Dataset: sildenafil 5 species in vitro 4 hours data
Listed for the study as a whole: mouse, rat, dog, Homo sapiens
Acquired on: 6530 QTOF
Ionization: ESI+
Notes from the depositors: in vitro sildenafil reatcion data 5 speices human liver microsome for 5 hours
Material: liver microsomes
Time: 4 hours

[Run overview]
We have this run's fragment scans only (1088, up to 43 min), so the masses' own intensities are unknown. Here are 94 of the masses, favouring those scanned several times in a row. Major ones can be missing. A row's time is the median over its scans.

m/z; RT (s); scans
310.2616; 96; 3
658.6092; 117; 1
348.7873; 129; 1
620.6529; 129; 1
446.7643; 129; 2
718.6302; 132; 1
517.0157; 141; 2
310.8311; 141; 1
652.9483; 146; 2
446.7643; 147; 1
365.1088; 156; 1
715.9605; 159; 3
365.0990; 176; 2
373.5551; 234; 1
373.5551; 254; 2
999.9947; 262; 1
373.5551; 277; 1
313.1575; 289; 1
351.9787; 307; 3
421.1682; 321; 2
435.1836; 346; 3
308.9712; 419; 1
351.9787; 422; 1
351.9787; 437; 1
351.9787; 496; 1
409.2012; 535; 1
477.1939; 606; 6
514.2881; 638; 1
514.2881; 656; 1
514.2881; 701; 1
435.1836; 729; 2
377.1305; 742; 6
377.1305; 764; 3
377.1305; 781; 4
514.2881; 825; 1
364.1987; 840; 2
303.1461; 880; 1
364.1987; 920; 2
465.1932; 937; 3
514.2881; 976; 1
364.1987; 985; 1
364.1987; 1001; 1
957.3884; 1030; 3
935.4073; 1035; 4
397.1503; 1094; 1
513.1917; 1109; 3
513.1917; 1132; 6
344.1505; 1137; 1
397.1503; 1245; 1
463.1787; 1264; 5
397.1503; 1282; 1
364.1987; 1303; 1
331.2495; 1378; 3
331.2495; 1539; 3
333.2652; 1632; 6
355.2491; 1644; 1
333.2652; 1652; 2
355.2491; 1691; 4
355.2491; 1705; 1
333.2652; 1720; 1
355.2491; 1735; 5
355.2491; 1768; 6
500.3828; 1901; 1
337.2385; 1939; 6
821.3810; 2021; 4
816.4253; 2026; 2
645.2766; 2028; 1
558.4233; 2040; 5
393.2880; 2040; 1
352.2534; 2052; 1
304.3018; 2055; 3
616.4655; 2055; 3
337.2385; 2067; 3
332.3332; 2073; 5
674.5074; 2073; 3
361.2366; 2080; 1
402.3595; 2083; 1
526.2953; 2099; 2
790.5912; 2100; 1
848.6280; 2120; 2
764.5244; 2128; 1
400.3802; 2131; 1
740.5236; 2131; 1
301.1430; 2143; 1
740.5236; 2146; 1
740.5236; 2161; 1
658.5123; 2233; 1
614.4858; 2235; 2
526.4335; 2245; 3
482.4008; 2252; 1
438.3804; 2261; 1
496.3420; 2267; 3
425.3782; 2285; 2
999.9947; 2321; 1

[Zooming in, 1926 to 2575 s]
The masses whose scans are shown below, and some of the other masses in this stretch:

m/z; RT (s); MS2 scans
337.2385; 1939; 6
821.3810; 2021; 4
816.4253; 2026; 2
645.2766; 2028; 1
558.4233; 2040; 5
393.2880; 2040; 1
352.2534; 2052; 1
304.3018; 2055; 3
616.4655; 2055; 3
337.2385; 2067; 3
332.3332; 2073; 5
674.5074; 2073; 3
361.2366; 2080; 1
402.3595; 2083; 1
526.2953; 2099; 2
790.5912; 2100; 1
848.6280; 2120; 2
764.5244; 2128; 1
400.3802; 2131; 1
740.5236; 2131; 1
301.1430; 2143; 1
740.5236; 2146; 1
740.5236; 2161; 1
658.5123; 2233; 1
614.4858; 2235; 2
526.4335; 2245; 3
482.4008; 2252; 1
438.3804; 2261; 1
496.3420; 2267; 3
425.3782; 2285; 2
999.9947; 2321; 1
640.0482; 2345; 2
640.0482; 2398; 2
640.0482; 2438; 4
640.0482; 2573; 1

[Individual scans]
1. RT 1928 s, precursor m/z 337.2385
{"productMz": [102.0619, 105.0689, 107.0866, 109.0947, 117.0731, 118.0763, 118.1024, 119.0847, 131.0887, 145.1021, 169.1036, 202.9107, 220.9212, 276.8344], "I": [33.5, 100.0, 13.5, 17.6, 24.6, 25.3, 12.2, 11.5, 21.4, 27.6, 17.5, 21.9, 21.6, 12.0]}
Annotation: Best ion formula, uncertain: C20H33O4+. Some main peaks are unassigned, so the spectrum may be mixed.

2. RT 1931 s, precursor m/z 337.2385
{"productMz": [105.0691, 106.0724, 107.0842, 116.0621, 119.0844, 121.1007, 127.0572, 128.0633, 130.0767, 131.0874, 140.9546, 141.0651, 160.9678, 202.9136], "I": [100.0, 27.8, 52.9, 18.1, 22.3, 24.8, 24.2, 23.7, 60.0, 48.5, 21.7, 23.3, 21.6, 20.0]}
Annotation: Best ion formula, uncertain: C20H33O4+. Some main peaks are unassigned, so the spectrum may be mixed.

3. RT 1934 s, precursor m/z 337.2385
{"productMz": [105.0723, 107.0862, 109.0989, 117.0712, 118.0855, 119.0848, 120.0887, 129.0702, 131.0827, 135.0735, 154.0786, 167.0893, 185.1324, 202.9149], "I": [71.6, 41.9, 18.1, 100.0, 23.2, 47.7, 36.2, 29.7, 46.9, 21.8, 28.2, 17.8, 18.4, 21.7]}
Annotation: Best ion formula, uncertain: C20H33O4+. Some main peaks are unassigned, so the spectrum may be mixed.

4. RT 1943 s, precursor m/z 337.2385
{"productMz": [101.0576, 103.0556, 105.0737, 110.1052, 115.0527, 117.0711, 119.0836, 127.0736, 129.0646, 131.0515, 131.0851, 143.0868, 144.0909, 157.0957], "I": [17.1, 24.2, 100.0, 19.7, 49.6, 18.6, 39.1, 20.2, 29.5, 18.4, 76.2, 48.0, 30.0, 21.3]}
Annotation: Best ion formula, uncertain: C20H33O4+. Some main peaks are unassigned, so the spectrum may be mixed.

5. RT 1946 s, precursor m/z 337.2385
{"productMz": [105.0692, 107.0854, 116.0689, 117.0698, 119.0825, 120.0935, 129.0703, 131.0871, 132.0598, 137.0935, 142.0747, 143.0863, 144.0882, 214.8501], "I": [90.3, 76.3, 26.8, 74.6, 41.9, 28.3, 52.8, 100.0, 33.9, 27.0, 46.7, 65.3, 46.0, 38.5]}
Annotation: Best ion formula, uncertain: C20H33O4+. Some main peaks are unassigned, so the spectrum may be mixed.

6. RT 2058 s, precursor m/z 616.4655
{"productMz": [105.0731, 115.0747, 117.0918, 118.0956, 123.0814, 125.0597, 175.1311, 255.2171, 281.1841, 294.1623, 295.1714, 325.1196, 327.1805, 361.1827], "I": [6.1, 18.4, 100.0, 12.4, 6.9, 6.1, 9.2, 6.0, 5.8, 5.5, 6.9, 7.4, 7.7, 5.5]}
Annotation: [M+NH4]+ of C30H62O11; a weak lead is PPG (10), CC(O)COC(C)COC(C)COC(C)COC(C)COC(C)COC(C)COC(C)COC(C)COC(C)CO or something close to it.
Ranked candidates for C30H62O11 [M+NH4]+:
  PPG (10), CC(O)COC(C)COC(C)COC(C)COC(C)COC(C)COC(C)COC(C)COC(C)COC(C)CO, p=0.34
  something else, p=0.66
Peak formulas, by exact mass:
  327.1805: C17H27O6+
  125.0597: C7H9O2+
  123.0814: C8H11O+
  117.0918: C6H13O2+

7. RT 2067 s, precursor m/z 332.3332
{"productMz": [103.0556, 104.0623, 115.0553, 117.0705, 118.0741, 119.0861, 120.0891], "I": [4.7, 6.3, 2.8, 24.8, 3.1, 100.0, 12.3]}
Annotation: [M]+ of C23H42N; a weak lead is dodecyl-[(4-ethylphenyl)methyl]-dimethylazanium, CCCCCCCCCCCC[N+](C)(C)Cc1ccc(CC)cc1 or something close to it.
Peak formulas, by exact mass:
  119.0861: C9H11+
  117.0705: C9H9+
  103.0556: C8H7+

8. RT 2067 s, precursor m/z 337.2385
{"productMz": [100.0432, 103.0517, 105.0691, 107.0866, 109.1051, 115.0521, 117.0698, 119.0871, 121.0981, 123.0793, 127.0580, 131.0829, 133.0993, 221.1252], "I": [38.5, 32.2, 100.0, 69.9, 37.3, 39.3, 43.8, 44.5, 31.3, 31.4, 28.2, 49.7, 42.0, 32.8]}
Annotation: The ion is C20H33O4+. Some main peaks are unassigned, so the spectrum may be mixed.

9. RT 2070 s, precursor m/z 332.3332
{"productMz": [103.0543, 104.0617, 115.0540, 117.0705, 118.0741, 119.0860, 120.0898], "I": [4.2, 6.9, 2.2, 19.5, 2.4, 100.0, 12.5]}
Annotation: [M]+ of C23H42N; a weak lead is dodecyl-[(4-ethylphenyl)methyl]-dimethylazanium, CCCCCCCCCCCC[N+](C)(C)Cc1ccc(CC)cc1 or something close to it.
Peak formulas, by exact mass:
  119.0860: C9H11+
  117.0705: C9H9+
  103.0543: C8H7+

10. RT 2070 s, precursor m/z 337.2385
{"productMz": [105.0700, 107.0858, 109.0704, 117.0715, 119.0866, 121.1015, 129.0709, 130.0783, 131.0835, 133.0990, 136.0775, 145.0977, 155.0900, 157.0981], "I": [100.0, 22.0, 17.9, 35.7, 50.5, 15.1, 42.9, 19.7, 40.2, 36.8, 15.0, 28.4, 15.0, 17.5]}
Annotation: The ion is C20H33O4+.

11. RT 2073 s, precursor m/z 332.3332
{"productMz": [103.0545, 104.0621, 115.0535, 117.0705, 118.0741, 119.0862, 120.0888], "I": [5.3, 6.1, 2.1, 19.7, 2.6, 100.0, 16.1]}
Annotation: [M]+ of C23H42N; a weak lead is dodecyl-[(4-ethylphenyl)methyl]-dimethylazanium, CCCCCCCCCCCC[N+](C)(C)Cc1ccc(CC)cc1 or something close to it.
Peak formulas, by exact mass:
  119.0862: C9H11+
  117.0705: C9H9+
  103.0545: C8H7+

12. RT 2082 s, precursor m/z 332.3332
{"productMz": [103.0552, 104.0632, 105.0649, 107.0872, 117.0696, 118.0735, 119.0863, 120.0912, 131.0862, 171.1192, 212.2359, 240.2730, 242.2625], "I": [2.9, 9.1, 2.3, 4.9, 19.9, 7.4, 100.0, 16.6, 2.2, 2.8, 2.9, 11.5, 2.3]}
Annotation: [M]+ of C23H42N; a weak lead is dodecyl-[(4-ethylphenyl)methyl]-dimethylazanium, CCCCCCCCCCCC[N+](C)(C)Cc1ccc(CC)cc1 or something close to it.
Peak formulas, by exact mass:
  119.0863: C9H11+
  117.0696: C9H9+

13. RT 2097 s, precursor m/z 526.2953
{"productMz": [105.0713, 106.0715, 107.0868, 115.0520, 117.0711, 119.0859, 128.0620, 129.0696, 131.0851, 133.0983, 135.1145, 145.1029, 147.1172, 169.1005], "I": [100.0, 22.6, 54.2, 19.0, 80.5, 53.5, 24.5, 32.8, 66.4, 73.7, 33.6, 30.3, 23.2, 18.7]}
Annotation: Ion C27H45NO7P+, likely [M+H]+ of C27H44NO7P; structure open. This scan alone may not settle the call.
Peak formulas, by exact mass:
  147.1172: C11H15+
  131.0851: C10H11+
  129.0696: C10H9+
  119.0859: C9H11+
  117.0711: C9H9+
  107.0868: C8H11+

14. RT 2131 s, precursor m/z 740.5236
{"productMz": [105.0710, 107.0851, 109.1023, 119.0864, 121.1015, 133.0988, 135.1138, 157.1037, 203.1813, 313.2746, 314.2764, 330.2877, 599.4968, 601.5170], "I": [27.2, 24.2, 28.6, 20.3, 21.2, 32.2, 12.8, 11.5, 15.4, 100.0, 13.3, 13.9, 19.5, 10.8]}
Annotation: Ion C41H75NO8P+, likely [M+NH4]+ of C41H71O8P; structure open. Class: Glycerophospholipids.
Peak formulas, by exact mass:
  313.2746: C19H37O3+
  121.1015: C9H13+
  119.0864: C9H11+
  109.1023: C8H13+
  107.0851: C8H11+
  105.0710: C8H9+

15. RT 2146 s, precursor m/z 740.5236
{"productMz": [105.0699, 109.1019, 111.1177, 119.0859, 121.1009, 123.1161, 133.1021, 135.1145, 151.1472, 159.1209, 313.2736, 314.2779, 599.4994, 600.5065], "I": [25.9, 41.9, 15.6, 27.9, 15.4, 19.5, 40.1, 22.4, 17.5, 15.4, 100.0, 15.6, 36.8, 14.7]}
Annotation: Ion C41H75NO8P+, likely [M+NH4]+ of C41H71O8P; structure open.

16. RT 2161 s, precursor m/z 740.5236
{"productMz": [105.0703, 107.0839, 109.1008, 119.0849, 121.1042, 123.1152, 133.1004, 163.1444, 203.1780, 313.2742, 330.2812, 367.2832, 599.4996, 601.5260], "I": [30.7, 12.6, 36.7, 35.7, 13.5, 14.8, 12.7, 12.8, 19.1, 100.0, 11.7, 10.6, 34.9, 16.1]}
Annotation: Ion C41H75NO8P+, likely [M+NH4]+ of C41H71O8P; structure open.

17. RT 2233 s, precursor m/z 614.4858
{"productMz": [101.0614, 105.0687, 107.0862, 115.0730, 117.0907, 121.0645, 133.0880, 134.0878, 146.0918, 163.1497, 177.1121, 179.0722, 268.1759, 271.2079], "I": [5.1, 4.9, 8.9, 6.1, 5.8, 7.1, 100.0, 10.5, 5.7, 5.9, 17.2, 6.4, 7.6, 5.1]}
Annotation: Ion C31H68NO10+, likely [M+NH4]+ of C31H64O10; structure open.

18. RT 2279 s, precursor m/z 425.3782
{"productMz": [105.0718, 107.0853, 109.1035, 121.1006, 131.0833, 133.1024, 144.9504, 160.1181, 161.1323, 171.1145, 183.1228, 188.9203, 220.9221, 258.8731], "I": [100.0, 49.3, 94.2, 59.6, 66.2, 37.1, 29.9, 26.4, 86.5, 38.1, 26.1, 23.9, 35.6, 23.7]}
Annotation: Best ion formula, uncertain: C30H49O+. This scan alone may not settle the call. Some main peaks are unassigned, so the spectrum may be mixed.

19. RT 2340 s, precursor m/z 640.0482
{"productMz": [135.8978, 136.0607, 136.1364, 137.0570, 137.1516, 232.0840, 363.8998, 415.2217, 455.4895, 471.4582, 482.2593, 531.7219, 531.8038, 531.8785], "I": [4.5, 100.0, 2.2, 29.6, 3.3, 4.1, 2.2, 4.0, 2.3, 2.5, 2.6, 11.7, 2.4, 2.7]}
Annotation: Best ion formula, uncertain: C15H25N5O17P3+.
Ranked candidates for C15H24N5O17P3 [M+H]+:
  ADP-ribose 1''-phosphate, Nc1ncnc2c1ncn2C1OC(COP(=O)(O)OP(=O)(O)OCC2OC(OP(=O)(O)O)C(O)C2O)C(O)C1O, p=0.13
  ADP-ribose 2'-phosphate, Nc1ncnc2c1ncn2C1OC(COP(=O)(O)OP(=O)(O)OC2OC(CO)C(O)C2O)C(O)C1OP(=O)(O)O, p=0.04
  Nc1ncnc2c1ncn2C1OC(COP(=O)(O)OP(=O)(O)OCC2OC(O)C(O)C2O)C(O)C1OP(=O)(O)O, p=0.03
  something else, p=0.80
Peak formulas, by exact mass:
  232.0840: C10H10N5O2+
  137.0570: C3H9N2O4+
  136.0607: C4H10NO4+

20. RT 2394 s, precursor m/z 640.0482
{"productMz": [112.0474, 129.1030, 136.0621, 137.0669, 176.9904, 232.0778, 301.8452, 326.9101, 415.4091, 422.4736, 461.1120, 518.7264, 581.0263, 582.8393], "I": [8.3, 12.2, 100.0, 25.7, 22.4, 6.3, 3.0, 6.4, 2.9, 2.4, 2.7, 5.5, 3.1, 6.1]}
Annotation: Best ion formula, uncertain: C15H25N5O17P3+. This scan alone may not settle the call.
Ranked candidates for C15H24N5O17P3 [M+H]+:
  Nc1ncnc2c1ncn2C1OC(COP(=O)(O)OP(=O)(O)OP(=O)(O)OCC2OC(O)C(O)C2O)C(O)C1O, p=0.08
  Nc1ncnc2c1ncn2C1OC(COP(=O)(O)OP(=O)(O)OCC2OC(O)C(O)C2O)C(O)C1OP(=O)(O)O, p=0.05
  ADP-ribose 2'-phosphate, Nc1ncnc2c1ncn2C1OC(COP(=O)(O)OP(=O)(O)OC2OC(CO)C(O)C2O)C(O)C1OP(=O)(O)O, p=0.04
  something else, p=0.83
Peak formulas, by exact mass:
  136.0621: C5H6N5+
  129.1030: C6H13N2O+

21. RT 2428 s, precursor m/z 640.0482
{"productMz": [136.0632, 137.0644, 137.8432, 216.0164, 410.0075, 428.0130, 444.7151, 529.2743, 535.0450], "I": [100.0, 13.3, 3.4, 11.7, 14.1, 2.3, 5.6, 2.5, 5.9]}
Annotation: Best ion formula, uncertain: C15H25N5O17P3+.
Ranked candidates for C15H24N5O17P3 [M+H]+:
  ADP-ribose 1''-phosphate, Nc1ncnc2c1ncn2C1OC(COP(=O)(O)OP(=O)(O)OCC2OC(OP(=O)(O)O)C(O)C2O)C(O)C1O, p=0.13
  ADP-ribose 2'-phosphate, Nc1ncnc2c1ncn2C1OC(COP(=O)(O)OP(=O)(O)OC2OC(CO)C(O)C2O)C(O)C1OP(=O)(O)O, p=0.04
  Nc1ncnc2c1ncn2C1OC(COP(=O)(O)OP(=O)(O)OCC2OC(O)C(O)C2O)C(O)C1OP(=O)(O)O, p=0.04
  something else, p=0.79

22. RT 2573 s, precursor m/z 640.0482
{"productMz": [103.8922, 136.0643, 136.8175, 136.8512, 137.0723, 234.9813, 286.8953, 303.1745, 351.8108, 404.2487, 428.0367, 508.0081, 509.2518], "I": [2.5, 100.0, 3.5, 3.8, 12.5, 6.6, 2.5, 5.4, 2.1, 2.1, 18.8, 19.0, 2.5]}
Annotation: [M+H]+ of C15H24N5O17P3; a weak lead is Nc1ncnc2c1ncn2C1OC(COP(=O)(O)OP(=O)(O)OCC(O)C(O)C(O)C=O)C(O)C1OP(=O)(O)O or something close to it.
Ranked candidates for C15H24N5O17P3 [M+H]+:
  Nc1ncnc2c1ncn2C1OC(COP(=O)(O)OP(=O)(O)OCC(O)C(O)C(O)C=O)C(O)C1OP(=O)(O)O, p=0.06
  Nc1ncnc2c1ncn2C1OC(COP(=O)(O)OP(=O)(O)OCC2OC(O)C(O)C2O)C(O)C1OP(=O)(O)O, p=0.05
  ADP-ribose 2'-phosphate, Nc1ncnc2c1ncn2C1OC(COP(=O)(O)OP(=O)(O)OC2OC(CO)C(O)C2O)C(O)C1OP(=O)(O)O, p=0.03
  something else, p=0.86

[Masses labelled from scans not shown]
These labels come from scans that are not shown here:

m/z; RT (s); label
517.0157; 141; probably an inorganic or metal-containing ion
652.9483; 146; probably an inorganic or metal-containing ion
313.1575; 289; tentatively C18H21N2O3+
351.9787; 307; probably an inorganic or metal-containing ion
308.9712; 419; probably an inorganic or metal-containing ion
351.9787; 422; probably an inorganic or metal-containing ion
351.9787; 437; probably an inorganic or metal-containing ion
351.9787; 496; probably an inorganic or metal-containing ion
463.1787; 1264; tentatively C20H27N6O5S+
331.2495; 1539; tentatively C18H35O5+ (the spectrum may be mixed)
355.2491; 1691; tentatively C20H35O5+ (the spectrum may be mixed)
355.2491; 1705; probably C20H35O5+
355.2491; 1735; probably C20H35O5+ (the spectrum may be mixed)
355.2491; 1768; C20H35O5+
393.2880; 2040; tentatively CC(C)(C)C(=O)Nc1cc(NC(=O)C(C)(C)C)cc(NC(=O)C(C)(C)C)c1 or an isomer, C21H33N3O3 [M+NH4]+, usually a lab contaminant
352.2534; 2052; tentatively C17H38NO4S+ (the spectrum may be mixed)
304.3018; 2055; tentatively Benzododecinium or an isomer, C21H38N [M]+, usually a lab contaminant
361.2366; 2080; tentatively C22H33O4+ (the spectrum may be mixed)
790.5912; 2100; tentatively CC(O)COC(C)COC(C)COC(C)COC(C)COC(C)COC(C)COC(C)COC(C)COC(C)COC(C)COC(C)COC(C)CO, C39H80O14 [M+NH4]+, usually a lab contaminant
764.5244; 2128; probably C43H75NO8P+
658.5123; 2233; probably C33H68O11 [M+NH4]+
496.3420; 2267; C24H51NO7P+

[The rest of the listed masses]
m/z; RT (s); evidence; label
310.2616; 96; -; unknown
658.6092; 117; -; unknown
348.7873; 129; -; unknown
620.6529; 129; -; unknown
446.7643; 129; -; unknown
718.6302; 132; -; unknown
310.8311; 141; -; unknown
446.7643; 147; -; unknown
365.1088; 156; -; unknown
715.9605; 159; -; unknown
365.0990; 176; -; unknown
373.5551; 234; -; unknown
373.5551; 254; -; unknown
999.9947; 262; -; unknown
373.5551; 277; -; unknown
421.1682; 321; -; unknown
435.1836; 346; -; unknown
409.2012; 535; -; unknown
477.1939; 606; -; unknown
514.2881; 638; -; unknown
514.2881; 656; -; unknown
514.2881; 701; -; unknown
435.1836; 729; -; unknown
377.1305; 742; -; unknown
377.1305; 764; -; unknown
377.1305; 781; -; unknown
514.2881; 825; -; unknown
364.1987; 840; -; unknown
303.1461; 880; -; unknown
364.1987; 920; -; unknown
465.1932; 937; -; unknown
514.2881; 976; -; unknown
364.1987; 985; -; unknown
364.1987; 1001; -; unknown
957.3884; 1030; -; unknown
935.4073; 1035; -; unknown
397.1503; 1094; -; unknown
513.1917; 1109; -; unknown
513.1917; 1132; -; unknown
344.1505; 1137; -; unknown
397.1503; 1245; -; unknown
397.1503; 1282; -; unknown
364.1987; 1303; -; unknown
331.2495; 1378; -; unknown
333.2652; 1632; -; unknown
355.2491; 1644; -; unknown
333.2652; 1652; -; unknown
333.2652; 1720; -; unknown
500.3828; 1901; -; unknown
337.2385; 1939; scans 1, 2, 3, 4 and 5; tentatively C20H33O4+ (the spectrum may be mixed)
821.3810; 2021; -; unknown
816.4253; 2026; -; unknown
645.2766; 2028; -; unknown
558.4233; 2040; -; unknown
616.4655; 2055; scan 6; tentatively PPG (10) or an isomer, C30H62O11 [M+NH4]+, usually a lab contaminant
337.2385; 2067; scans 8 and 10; probably C20H33O4+ (the spectrum may be mixed)
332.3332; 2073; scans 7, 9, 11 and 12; tentatively dodecyl-[(4-ethylphenyl)methyl]-dimethylazanium or an isomer, C23H42N [M]+, usually a lab contaminant
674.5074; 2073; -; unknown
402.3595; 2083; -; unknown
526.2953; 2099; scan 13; probably C27H44NO7P [M+H]+
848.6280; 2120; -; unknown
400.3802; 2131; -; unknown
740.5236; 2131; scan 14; probably C41H71O8P [M+NH4]+
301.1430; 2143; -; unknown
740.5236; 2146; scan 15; probably C41H71O8P [M+NH4]+
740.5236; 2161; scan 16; probably C41H71O8P [M+NH4]+
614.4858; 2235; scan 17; probably C31H64O10 [M+NH4]+
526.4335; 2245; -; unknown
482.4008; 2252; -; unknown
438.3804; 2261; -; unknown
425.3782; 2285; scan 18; tentatively C30H49O+ (the spectrum may be mixed)
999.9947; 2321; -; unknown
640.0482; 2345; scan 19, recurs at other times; tentatively C15H25N5O17P3+ (perhaps background, or a peak's tail)
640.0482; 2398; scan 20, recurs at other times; tentatively C15H25N5O17P3+ (perhaps background, or a peak's tail)
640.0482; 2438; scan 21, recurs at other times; tentatively C15H25N5O17P3+ (perhaps background, or a peak's tail)
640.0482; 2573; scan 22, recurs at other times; tentatively Nc1ncnc2c1ncn2C1OC(COP(=O)(O)OP(=O)(O)OCC(O)C(O)C(O)C=O)C(O)C1OP(=O)(O)O or an isomer, C15H24N5O17P3 [M+H]+ (perhaps background, or a peak's tail)